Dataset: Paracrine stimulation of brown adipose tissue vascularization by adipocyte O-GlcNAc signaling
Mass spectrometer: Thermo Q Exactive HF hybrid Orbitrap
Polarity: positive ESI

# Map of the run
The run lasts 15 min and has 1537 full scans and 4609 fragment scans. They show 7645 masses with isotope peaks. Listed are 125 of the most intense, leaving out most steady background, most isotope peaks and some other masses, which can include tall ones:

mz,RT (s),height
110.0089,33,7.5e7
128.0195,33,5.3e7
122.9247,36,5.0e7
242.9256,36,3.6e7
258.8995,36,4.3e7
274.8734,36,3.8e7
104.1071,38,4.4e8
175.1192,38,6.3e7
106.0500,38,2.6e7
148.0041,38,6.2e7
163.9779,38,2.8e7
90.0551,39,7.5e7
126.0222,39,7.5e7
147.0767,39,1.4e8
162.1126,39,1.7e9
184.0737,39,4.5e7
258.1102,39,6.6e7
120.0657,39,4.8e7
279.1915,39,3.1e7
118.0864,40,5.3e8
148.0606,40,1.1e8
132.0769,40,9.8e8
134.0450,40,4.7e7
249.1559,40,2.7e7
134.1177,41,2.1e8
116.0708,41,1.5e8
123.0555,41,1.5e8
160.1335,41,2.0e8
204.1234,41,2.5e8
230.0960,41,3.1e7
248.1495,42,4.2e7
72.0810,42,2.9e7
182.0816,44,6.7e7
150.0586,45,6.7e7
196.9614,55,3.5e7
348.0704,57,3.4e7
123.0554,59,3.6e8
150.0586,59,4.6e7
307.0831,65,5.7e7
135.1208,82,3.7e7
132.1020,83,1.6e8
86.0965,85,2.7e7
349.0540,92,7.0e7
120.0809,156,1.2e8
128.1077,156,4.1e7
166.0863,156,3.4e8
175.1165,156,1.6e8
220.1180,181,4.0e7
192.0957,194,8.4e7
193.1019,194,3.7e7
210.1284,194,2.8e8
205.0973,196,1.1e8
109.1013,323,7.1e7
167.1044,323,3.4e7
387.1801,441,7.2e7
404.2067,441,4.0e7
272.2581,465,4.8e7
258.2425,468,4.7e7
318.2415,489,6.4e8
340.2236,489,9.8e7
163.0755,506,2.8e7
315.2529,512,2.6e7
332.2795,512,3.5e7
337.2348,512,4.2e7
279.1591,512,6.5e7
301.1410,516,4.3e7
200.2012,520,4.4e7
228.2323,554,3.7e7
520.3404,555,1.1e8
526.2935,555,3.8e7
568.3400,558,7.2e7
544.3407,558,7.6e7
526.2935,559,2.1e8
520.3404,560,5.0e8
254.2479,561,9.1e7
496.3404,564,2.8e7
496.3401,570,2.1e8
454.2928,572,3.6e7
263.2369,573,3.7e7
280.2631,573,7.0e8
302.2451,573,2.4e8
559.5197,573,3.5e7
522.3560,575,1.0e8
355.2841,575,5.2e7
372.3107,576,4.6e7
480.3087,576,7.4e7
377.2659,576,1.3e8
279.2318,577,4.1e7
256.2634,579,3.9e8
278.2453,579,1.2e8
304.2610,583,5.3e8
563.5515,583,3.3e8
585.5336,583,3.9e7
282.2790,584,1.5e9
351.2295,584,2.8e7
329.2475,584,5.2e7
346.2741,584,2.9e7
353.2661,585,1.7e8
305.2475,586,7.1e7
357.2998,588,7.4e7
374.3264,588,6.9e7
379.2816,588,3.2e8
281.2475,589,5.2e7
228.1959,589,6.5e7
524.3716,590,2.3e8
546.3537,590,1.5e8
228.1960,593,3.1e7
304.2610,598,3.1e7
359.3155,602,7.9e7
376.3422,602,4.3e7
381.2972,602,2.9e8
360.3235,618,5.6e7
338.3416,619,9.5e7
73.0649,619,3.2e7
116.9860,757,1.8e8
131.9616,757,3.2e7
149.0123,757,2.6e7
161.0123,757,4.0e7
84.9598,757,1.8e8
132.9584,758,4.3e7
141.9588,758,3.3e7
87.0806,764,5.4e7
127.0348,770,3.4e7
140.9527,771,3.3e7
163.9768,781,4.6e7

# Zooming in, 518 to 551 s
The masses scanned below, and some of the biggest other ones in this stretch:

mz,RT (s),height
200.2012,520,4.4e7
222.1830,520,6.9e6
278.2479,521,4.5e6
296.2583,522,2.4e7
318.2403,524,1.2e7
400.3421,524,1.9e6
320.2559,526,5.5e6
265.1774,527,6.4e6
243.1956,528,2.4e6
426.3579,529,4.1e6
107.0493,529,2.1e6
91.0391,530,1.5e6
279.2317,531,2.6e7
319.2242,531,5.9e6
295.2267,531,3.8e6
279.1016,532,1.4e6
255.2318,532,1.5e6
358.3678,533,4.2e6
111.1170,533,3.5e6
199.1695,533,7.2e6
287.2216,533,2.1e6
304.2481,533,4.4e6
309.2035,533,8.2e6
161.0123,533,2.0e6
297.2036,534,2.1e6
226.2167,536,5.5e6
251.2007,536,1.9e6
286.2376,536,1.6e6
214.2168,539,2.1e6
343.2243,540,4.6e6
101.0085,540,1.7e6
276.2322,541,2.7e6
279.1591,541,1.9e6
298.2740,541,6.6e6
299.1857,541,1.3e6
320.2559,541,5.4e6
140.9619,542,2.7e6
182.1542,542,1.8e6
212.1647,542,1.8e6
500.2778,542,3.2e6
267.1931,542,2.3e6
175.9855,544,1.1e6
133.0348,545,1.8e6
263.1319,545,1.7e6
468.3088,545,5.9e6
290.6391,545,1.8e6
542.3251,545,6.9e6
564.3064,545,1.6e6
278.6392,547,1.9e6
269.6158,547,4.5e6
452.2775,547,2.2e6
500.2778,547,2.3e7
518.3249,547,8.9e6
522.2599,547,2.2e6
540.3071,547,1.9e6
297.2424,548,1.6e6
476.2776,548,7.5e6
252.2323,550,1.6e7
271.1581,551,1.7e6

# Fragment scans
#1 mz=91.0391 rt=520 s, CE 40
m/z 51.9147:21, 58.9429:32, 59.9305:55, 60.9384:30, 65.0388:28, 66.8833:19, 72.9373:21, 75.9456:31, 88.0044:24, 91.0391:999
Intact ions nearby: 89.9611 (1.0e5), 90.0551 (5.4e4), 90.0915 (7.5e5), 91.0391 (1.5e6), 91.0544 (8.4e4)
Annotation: Tentative composition C3H7O3+. This scan alone may not settle the call.

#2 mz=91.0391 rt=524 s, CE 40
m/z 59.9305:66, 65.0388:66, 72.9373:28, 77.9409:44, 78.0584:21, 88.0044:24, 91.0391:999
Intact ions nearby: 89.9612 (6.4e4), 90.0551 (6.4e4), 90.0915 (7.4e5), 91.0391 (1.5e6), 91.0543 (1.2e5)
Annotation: Tentative composition C3H7O3+. This scan alone may not settle the call.

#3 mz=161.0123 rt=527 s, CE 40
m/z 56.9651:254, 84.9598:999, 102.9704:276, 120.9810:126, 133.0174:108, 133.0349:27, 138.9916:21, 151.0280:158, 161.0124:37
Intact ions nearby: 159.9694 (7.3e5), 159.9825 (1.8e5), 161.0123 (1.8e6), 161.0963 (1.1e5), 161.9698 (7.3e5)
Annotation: Reads as calcium adduct ion (CaC4H9O4+). (p = 0.79)

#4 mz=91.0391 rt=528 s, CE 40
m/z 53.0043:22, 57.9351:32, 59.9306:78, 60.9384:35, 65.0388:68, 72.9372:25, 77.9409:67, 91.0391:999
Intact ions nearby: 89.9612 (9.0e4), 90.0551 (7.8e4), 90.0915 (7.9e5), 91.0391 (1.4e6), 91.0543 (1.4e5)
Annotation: Ion C3H7O3+, likely [M+H]+ of C3H6O3; structure open.

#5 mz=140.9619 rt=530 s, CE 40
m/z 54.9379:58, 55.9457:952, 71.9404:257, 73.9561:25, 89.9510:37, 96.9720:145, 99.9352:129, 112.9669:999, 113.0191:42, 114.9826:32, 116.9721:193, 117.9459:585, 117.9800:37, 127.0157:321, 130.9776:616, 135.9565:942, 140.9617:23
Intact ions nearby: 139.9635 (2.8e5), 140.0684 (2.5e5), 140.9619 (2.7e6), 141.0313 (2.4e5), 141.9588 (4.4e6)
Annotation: Likely inorganic or metal-containing ion. (p = 0.80)

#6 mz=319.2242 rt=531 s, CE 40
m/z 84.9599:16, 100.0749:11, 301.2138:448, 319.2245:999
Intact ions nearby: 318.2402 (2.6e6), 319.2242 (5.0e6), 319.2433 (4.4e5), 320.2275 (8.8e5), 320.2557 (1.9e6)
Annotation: Ion formula C18H32NaO3+; adduct and structure open. This scan alone may not settle the call. (p = 0.90).
Peak formulas, by exact mass: 319.2245 precursor; 301.2138 C18H30NaO2+ (loss of H2O)

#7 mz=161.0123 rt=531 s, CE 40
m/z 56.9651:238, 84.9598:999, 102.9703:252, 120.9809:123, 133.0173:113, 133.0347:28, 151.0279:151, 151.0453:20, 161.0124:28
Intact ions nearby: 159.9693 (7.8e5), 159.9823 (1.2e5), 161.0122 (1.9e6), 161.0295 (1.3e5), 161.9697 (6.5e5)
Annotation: Reads as calcium adduct ion (CaC4H9O4+). (p = 0.79)

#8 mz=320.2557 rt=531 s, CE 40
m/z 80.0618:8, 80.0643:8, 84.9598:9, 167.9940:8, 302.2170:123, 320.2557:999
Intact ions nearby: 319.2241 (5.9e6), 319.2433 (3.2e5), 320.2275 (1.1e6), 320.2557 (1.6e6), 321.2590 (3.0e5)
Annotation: Ion formula C18H35NNaO2+; adduct and structure open. This ion alone may not settle the call.

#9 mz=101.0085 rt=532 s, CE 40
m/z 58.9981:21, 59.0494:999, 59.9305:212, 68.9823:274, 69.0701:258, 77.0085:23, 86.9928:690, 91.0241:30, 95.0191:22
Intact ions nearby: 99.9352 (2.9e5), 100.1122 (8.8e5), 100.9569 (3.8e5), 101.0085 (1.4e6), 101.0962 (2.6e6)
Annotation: Reads as magnesium adduct ion (MgC2H5O3+). (p = 0.75) The spectrum may be mixed.

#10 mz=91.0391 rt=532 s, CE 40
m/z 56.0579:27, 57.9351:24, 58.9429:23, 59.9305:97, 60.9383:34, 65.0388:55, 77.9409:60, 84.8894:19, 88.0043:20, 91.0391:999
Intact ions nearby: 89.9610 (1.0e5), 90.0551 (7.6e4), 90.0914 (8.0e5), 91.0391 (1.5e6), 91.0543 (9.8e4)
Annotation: Ion formula C3H7O3+; adduct and structure open. This scan alone may not settle the call.

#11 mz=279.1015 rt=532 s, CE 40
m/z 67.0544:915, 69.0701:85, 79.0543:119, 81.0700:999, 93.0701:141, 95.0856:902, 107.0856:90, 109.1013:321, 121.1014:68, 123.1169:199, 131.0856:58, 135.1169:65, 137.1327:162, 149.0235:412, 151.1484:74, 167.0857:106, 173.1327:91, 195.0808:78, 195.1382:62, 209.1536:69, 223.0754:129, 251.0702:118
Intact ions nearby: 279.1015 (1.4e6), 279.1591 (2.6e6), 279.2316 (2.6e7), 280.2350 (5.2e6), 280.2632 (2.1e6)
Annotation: Tentative composition C18H15O3+. (p = 0.76) The spectrum may be mixed.
Peak formulas, by exact mass: 251.0702 C16H11O3+ (loss of C2H4); 223.0754 C15H11O2+ (loss of C3H4O); 195.0808 C14H11O+ (loss of C4H4O2); 167.0857 C13H11+ (loss of C5H4O3); 149.0235 C8H5O3+ (loss of C10H10); 131.0856 C10H11+ (loss of C8H4O3); 93.0701 C7H9+ (loss of C11H6O3); 81.0700 C6H9+ (loss of C12H6O3); 79.0543 C6H7+; 67.0544 C5H7+

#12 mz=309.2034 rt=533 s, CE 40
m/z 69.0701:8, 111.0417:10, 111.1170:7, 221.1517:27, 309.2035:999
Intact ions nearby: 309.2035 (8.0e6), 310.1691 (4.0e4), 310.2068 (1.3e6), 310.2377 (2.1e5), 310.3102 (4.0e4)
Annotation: Tentatively 2,2,4-Trimethyl-1,3-pentadienol diisobutyrate, CC(C)C(=O)OCC(C)(C)C(OC(=O)C(C)C)C(C)C (C16H30O4, [M+Na]+). (p = 0.60).
Peak formulas, by exact mass: 309.2035 precursor; 221.1517 C12H22NaO2+ (loss of C4H8O2); 111.1170 C8H15+ (loss of C8H15NaO4); 111.0417 C4H8NaO2+ (loss of C12H22O2); 69.0701 C5H9+
Chance of each structure for C16H30O4 [M+Na]+: 2,2,4-Trimethyl-1,3-pentadienol diisobutyrate, CC(C)C(=O)OCC(C)(C)C(OC(=O)C(C)C)C(C)C, p=0.60; (3-butanoyloxy-2,2,4-trimethylpentyl) butanoate, CCCC(=O)OCC(C)(C)C(OC(=O)CCC)C(C)C, p=0.06; 2,4,4-trimethylpentane-1,3-diyl bis(2-methylpropanoate), CC(C)C(=O)OCC(C)C(OC(=O)C(C)C)C(C)(C)C, p=0.06; [2,2,4-trimethyl-3-(2-methylpropanoyloxy)pentyl] butanoate, CCCC(=O)OCC(C)(C)C(OC(=O)C(C)C)C(C)C, p=0.03; not listed, p=0.25

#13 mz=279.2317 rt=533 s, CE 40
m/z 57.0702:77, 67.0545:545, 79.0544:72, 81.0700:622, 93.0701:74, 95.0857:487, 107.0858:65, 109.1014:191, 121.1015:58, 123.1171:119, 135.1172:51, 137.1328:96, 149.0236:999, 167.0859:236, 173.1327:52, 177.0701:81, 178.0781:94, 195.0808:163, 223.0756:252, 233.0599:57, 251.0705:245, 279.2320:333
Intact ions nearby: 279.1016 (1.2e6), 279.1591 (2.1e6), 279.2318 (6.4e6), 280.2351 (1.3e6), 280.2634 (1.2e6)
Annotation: Ion formula C18H31O2+; adduct and structure open. (p = 1.00). Likely class: Fatty Acyls.
Peak formulas, by exact mass: 279.2320 precursor; 137.1328 C10H17+ (loss of C8H14O2); 135.1172 C10H15+ (loss of C8H16O2); 123.1171 C9H15+ (loss of C9H16O2); 121.1015 C9H13+ (loss of C9H18O2); 109.1014 C8H13+ (loss of C10H18O2); 107.0858 C8H11+ (loss of C10H20O2); 95.0857 C7H11+ (loss of C11H20O2); 93.0701 C7H9+ (loss of C11H22O2); 81.0700 C6H9+ (loss of C12H22O2); 79.0544 C6H7+; 67.0545 C5H7+; 57.0702 C4H9+

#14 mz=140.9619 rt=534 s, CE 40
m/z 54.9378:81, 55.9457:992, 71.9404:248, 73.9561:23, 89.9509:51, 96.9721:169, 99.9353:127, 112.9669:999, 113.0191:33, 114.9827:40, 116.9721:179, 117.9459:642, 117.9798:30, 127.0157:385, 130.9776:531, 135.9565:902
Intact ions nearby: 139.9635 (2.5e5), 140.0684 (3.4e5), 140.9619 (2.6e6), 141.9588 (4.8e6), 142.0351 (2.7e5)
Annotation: Likely inorganic or metal-containing ion. (p = 0.80)

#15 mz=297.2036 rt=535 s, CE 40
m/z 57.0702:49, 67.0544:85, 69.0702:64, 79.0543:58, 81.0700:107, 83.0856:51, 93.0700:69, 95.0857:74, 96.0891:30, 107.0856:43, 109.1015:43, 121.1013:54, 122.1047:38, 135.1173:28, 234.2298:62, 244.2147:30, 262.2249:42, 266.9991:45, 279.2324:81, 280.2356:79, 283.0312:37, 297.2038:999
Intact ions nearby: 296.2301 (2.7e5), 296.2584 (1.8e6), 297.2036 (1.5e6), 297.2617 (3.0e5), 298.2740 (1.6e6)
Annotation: Unassigned.

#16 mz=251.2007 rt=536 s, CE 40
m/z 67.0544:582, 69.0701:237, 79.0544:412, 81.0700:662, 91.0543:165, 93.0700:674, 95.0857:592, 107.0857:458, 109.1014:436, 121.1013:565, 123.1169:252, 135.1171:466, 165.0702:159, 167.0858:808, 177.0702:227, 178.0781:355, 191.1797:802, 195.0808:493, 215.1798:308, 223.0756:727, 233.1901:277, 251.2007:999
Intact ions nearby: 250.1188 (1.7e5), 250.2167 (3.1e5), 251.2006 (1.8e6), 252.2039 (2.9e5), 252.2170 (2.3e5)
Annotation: Ion formula C16H27O2+; adduct and structure open. (p = 0.99).
Peak formulas, by exact mass: 251.2007 precursor; 233.1901 C16H25O+ (loss of H2O); 215.1798 C16H23+ (loss of 2 H2O); 191.1797 C14H23+ (loss of C2H4O2); 135.1171 C10H15+ (loss of C6H12O2); 123.1169 C9H15+ (loss of C7H12O2); 121.1013 C9H13+ (loss of C7H14O2); 109.1014 C8H13+ (loss of C8H14O2); 107.0857 C8H11+ (loss of C8H16O2); 95.0857 C7H11+ (loss of C9H16O2); 93.0700 C7H9+ (loss of C9H18O2); 91.0543 C7H7+ (loss of C9H20O2); 81.0700 C6H9+ (loss of C10H18O2); 79.0544 C6H7+ (loss of C10H20O2); 69.0701 C5H9+ (loss of C11H18O2); 67.0544 C5H7+ (loss of C11H20O2)

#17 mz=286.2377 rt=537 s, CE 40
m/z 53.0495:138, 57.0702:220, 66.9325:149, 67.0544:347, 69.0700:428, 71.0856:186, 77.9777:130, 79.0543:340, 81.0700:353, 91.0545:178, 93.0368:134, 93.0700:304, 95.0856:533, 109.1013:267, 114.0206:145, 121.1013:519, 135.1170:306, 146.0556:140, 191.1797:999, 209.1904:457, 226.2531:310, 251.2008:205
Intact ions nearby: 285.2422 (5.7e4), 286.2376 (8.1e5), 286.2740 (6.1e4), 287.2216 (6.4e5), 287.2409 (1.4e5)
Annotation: Tentative composition C16H32NO3+. (p = 0.76).
Peak formulas, by exact mass: 251.2008 C16H27O2+ (loss of H2O + NH3); 209.1904 C14H25O+ (loss of C2H7NO2); 191.1797 C14H23+; 135.1170 C10H15+; 121.1013 C9H13+; 109.1013 C8H13+ (loss of C8H19NO3); 95.0856 C7H11+ (loss of C9H21NO3); 93.0700 C7H9+; 91.0545 C7H7+; 81.0700 C6H9+; 79.0543 C6H7+; 71.0856 C5H11+; 69.0700 C5H9+; 67.0544 C5H7+; 57.0702 C4H9+

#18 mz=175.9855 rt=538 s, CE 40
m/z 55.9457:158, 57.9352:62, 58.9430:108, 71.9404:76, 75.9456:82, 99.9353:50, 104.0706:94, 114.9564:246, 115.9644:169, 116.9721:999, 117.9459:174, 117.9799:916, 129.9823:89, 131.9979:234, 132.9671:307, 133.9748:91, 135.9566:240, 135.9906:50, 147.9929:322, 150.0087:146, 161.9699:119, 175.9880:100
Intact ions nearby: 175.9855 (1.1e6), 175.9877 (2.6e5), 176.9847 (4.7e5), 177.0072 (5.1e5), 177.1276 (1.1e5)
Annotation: Likely inorganic or metal-containing ion. (p = 0.80)

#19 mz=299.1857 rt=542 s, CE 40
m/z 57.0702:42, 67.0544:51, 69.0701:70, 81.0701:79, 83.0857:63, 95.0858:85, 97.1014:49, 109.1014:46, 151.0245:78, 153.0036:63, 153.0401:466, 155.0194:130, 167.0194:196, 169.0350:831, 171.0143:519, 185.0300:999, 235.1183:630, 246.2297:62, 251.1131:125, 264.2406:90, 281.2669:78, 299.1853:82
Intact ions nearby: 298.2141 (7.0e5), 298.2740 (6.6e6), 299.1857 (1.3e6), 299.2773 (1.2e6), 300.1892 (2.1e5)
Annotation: Tentative composition C16H27O5+. This spectrum alone may not be enough to confirm it. Much of the strong signal is not assigned to this ion. The spectrum may be mixed.

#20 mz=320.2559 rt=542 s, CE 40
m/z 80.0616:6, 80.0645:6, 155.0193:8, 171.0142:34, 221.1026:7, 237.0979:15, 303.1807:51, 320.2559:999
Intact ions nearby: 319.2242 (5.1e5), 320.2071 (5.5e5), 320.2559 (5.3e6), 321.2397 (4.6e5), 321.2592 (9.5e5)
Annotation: Ion formula C18H35NNaO2+; adduct and structure open. This ion alone may not settle the call.

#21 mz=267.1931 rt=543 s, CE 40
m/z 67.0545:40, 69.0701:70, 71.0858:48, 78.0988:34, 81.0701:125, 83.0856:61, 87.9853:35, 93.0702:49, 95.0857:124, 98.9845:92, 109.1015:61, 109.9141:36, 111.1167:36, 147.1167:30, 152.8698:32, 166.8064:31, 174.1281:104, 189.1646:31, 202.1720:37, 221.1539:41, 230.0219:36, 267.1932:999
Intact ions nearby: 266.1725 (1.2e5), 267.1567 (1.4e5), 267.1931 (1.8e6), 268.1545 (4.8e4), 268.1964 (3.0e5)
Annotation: No annotation.

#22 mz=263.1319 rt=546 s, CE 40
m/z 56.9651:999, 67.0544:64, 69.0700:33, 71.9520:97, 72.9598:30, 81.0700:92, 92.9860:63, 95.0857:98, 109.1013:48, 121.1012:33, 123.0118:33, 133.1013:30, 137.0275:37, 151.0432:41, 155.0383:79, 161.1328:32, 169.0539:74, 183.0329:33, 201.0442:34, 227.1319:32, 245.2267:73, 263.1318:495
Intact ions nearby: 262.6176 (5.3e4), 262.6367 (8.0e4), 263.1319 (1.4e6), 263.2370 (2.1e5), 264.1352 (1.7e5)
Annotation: No confident match or formula.

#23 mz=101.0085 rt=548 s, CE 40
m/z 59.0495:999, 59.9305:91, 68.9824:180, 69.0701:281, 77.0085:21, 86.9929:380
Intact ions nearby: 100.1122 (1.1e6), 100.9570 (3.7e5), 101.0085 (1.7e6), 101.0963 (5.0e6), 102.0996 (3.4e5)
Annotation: Reads as magnesium adduct ion (MgC2H5O3+). This scan alone may not settle the call. (p = 0.74) The spectrum may be mixed.

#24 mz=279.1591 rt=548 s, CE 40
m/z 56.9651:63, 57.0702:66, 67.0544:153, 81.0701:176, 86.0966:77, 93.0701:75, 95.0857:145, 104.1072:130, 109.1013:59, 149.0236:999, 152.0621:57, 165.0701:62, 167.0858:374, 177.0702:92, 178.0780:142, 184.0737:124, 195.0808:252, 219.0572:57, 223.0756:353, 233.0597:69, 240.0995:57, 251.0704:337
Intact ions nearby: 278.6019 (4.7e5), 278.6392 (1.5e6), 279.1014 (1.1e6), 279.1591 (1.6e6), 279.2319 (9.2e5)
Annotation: Ion C16H23O4+, likely [M+H]+ of C16H22O4; structure open. (p = 1.00) The spectrum may be mixed.
Peak formulas, by exact mass: 195.0808 C14H11O+; 178.0780 C14H10+•; 177.0702 C14H9+; 167.0858 C13H11+; 165.0701 C13H9+; 149.0236 C8H5O3+ (loss of C8H18O); 109.1013 C8H13+ (loss of C8H10O4); 95.0857 C7H11+ (loss of C9H12O4); 93.0701 C7H9+ (loss of C9H14O4); 81.0701 C6H9+ (loss of C10H14O4); 67.0544 C5H7+; 57.0702 C4H9+

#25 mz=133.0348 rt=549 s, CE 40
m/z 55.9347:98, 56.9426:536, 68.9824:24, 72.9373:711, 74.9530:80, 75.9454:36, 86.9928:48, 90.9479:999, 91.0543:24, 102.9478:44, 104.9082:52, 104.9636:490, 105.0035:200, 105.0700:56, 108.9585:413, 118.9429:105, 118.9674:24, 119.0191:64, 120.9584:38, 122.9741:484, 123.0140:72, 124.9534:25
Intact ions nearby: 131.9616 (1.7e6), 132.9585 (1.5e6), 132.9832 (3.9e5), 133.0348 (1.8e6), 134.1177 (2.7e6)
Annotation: Likely inorganic or metal-containing ion. (p = 0.80) The spectrum may be mixed.

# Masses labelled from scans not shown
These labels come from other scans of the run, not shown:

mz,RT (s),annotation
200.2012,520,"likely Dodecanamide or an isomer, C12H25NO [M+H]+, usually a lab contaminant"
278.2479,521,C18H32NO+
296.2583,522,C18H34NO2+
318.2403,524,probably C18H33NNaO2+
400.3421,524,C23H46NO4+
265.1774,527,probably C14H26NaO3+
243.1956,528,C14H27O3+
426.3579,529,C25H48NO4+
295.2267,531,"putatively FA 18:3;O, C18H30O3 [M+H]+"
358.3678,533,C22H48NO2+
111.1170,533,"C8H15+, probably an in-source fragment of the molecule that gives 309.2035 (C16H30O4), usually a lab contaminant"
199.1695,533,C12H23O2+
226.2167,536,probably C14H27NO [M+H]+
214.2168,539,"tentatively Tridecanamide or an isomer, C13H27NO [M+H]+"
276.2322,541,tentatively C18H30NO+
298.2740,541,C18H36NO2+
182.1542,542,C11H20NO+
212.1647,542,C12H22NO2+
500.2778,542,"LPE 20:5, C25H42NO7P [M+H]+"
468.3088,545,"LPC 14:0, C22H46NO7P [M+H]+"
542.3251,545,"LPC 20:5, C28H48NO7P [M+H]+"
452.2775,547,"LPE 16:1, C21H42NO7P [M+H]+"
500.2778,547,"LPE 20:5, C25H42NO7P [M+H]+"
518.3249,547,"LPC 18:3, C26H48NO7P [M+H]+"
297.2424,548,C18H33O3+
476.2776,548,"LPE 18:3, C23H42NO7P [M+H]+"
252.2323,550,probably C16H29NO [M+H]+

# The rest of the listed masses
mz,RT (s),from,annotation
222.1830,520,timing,"probably [M+Na]+ of the molecule that gives 200.2012 (likely Dodecanamide or an isomer), usually a lab contaminant"
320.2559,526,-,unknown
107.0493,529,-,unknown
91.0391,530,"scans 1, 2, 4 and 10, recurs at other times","probably C3H6O3 [M+H]+ (perhaps background, or a peak's tail)"
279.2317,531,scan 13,C18H31O2+
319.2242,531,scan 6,probably C18H32NaO3+
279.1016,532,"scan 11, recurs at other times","tentatively C18H15O3+ (the spectrum may be mixed) (perhaps background, or a peak's tail)"
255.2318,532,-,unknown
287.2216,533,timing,"probably [M+H]+ of the molecule that gives 309.2035 (C16H30O4), usually a lab contaminant"
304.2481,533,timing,"probably [M+NH4]+ of the molecule that gives 309.2035 (C16H30O4), usually a lab contaminant"
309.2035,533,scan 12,"tentatively 2,2,4-Trimethyl-1,3-pentadienol diisobutyrate, C16H30O4 [M+Na]+, usually a lab contaminant"
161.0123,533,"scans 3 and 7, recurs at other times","probably a calcium adduct ion (perhaps background, or a peak's tail)"
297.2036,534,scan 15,unknown
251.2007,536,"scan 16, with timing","C16H27O2+, probably an in-source fragment of the molecule that gives 286.2376 (tentatively C16H32NO3+)"
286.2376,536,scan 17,tentatively C16H32NO3+
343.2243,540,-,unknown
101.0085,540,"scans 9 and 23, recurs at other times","probably a magnesium adduct ion (perhaps background, or a peak's tail)"
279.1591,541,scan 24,probably C16H22O4 [M+H]+ (the spectrum may be mixed)
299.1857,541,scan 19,tentatively C16H27O5+ (the spectrum may be mixed)
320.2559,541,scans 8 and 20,probably C18H35NNaO2+
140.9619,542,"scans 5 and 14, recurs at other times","probably an inorganic or metal-containing ion (perhaps background, or a peak's tail)"
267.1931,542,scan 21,unknown
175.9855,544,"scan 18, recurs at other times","probably an inorganic or metal-containing ion (perhaps background, or a peak's tail)"
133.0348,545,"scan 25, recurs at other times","probably an inorganic or metal-containing ion (perhaps background, or a peak's tail)"
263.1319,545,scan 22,unknown
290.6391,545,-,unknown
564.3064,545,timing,probably [M+Na]+ of the molecule that gives 542.3251 (LPC 20:5)
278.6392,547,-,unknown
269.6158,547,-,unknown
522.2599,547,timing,probably [M+Na]+ of the molecule that gives 500.2778 (LPE 20:5)
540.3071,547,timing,probably [M+Na]+ of the molecule that gives 518.3249 (LPC 18:3)
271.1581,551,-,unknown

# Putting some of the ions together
- At 520 s, 2 masses probably come from one molecule, likely Dodecanamide or an isomer (C12H25NO), usually a lab contaminant: 200.2012 [M+H]+ and 222.1830 [M+Na]+.
- At 533 s, 4 masses probably come from one molecule, tentatively 2,2,4-Trimethyl-1,3-pentadienol diisobutyrate (C16H30O4), usually a lab contaminant: 309.2035 [M+Na]+, 287.2216 [M+H]+, 304.2481 [M+NH4]+ and 111.1170 fragment.
- At 545 s, 2 masses probably come from one molecule, LPC 20:5 (C28H48NO7P): 542.3251 [M+H]+ and 564.3064 [M+Na]+.
- At 547 s, 2 masses probably come from one molecule, LPE 20:5 (C25H42NO7P): 500.2778 [M+H]+ and 522.2599 [M+Na]+.
- At 547 s, 2 masses probably come from one molecule, LPC 18:3 (C26H48NO7P): 518.3249 [M+H]+ and 540.3071 [M+Na]+.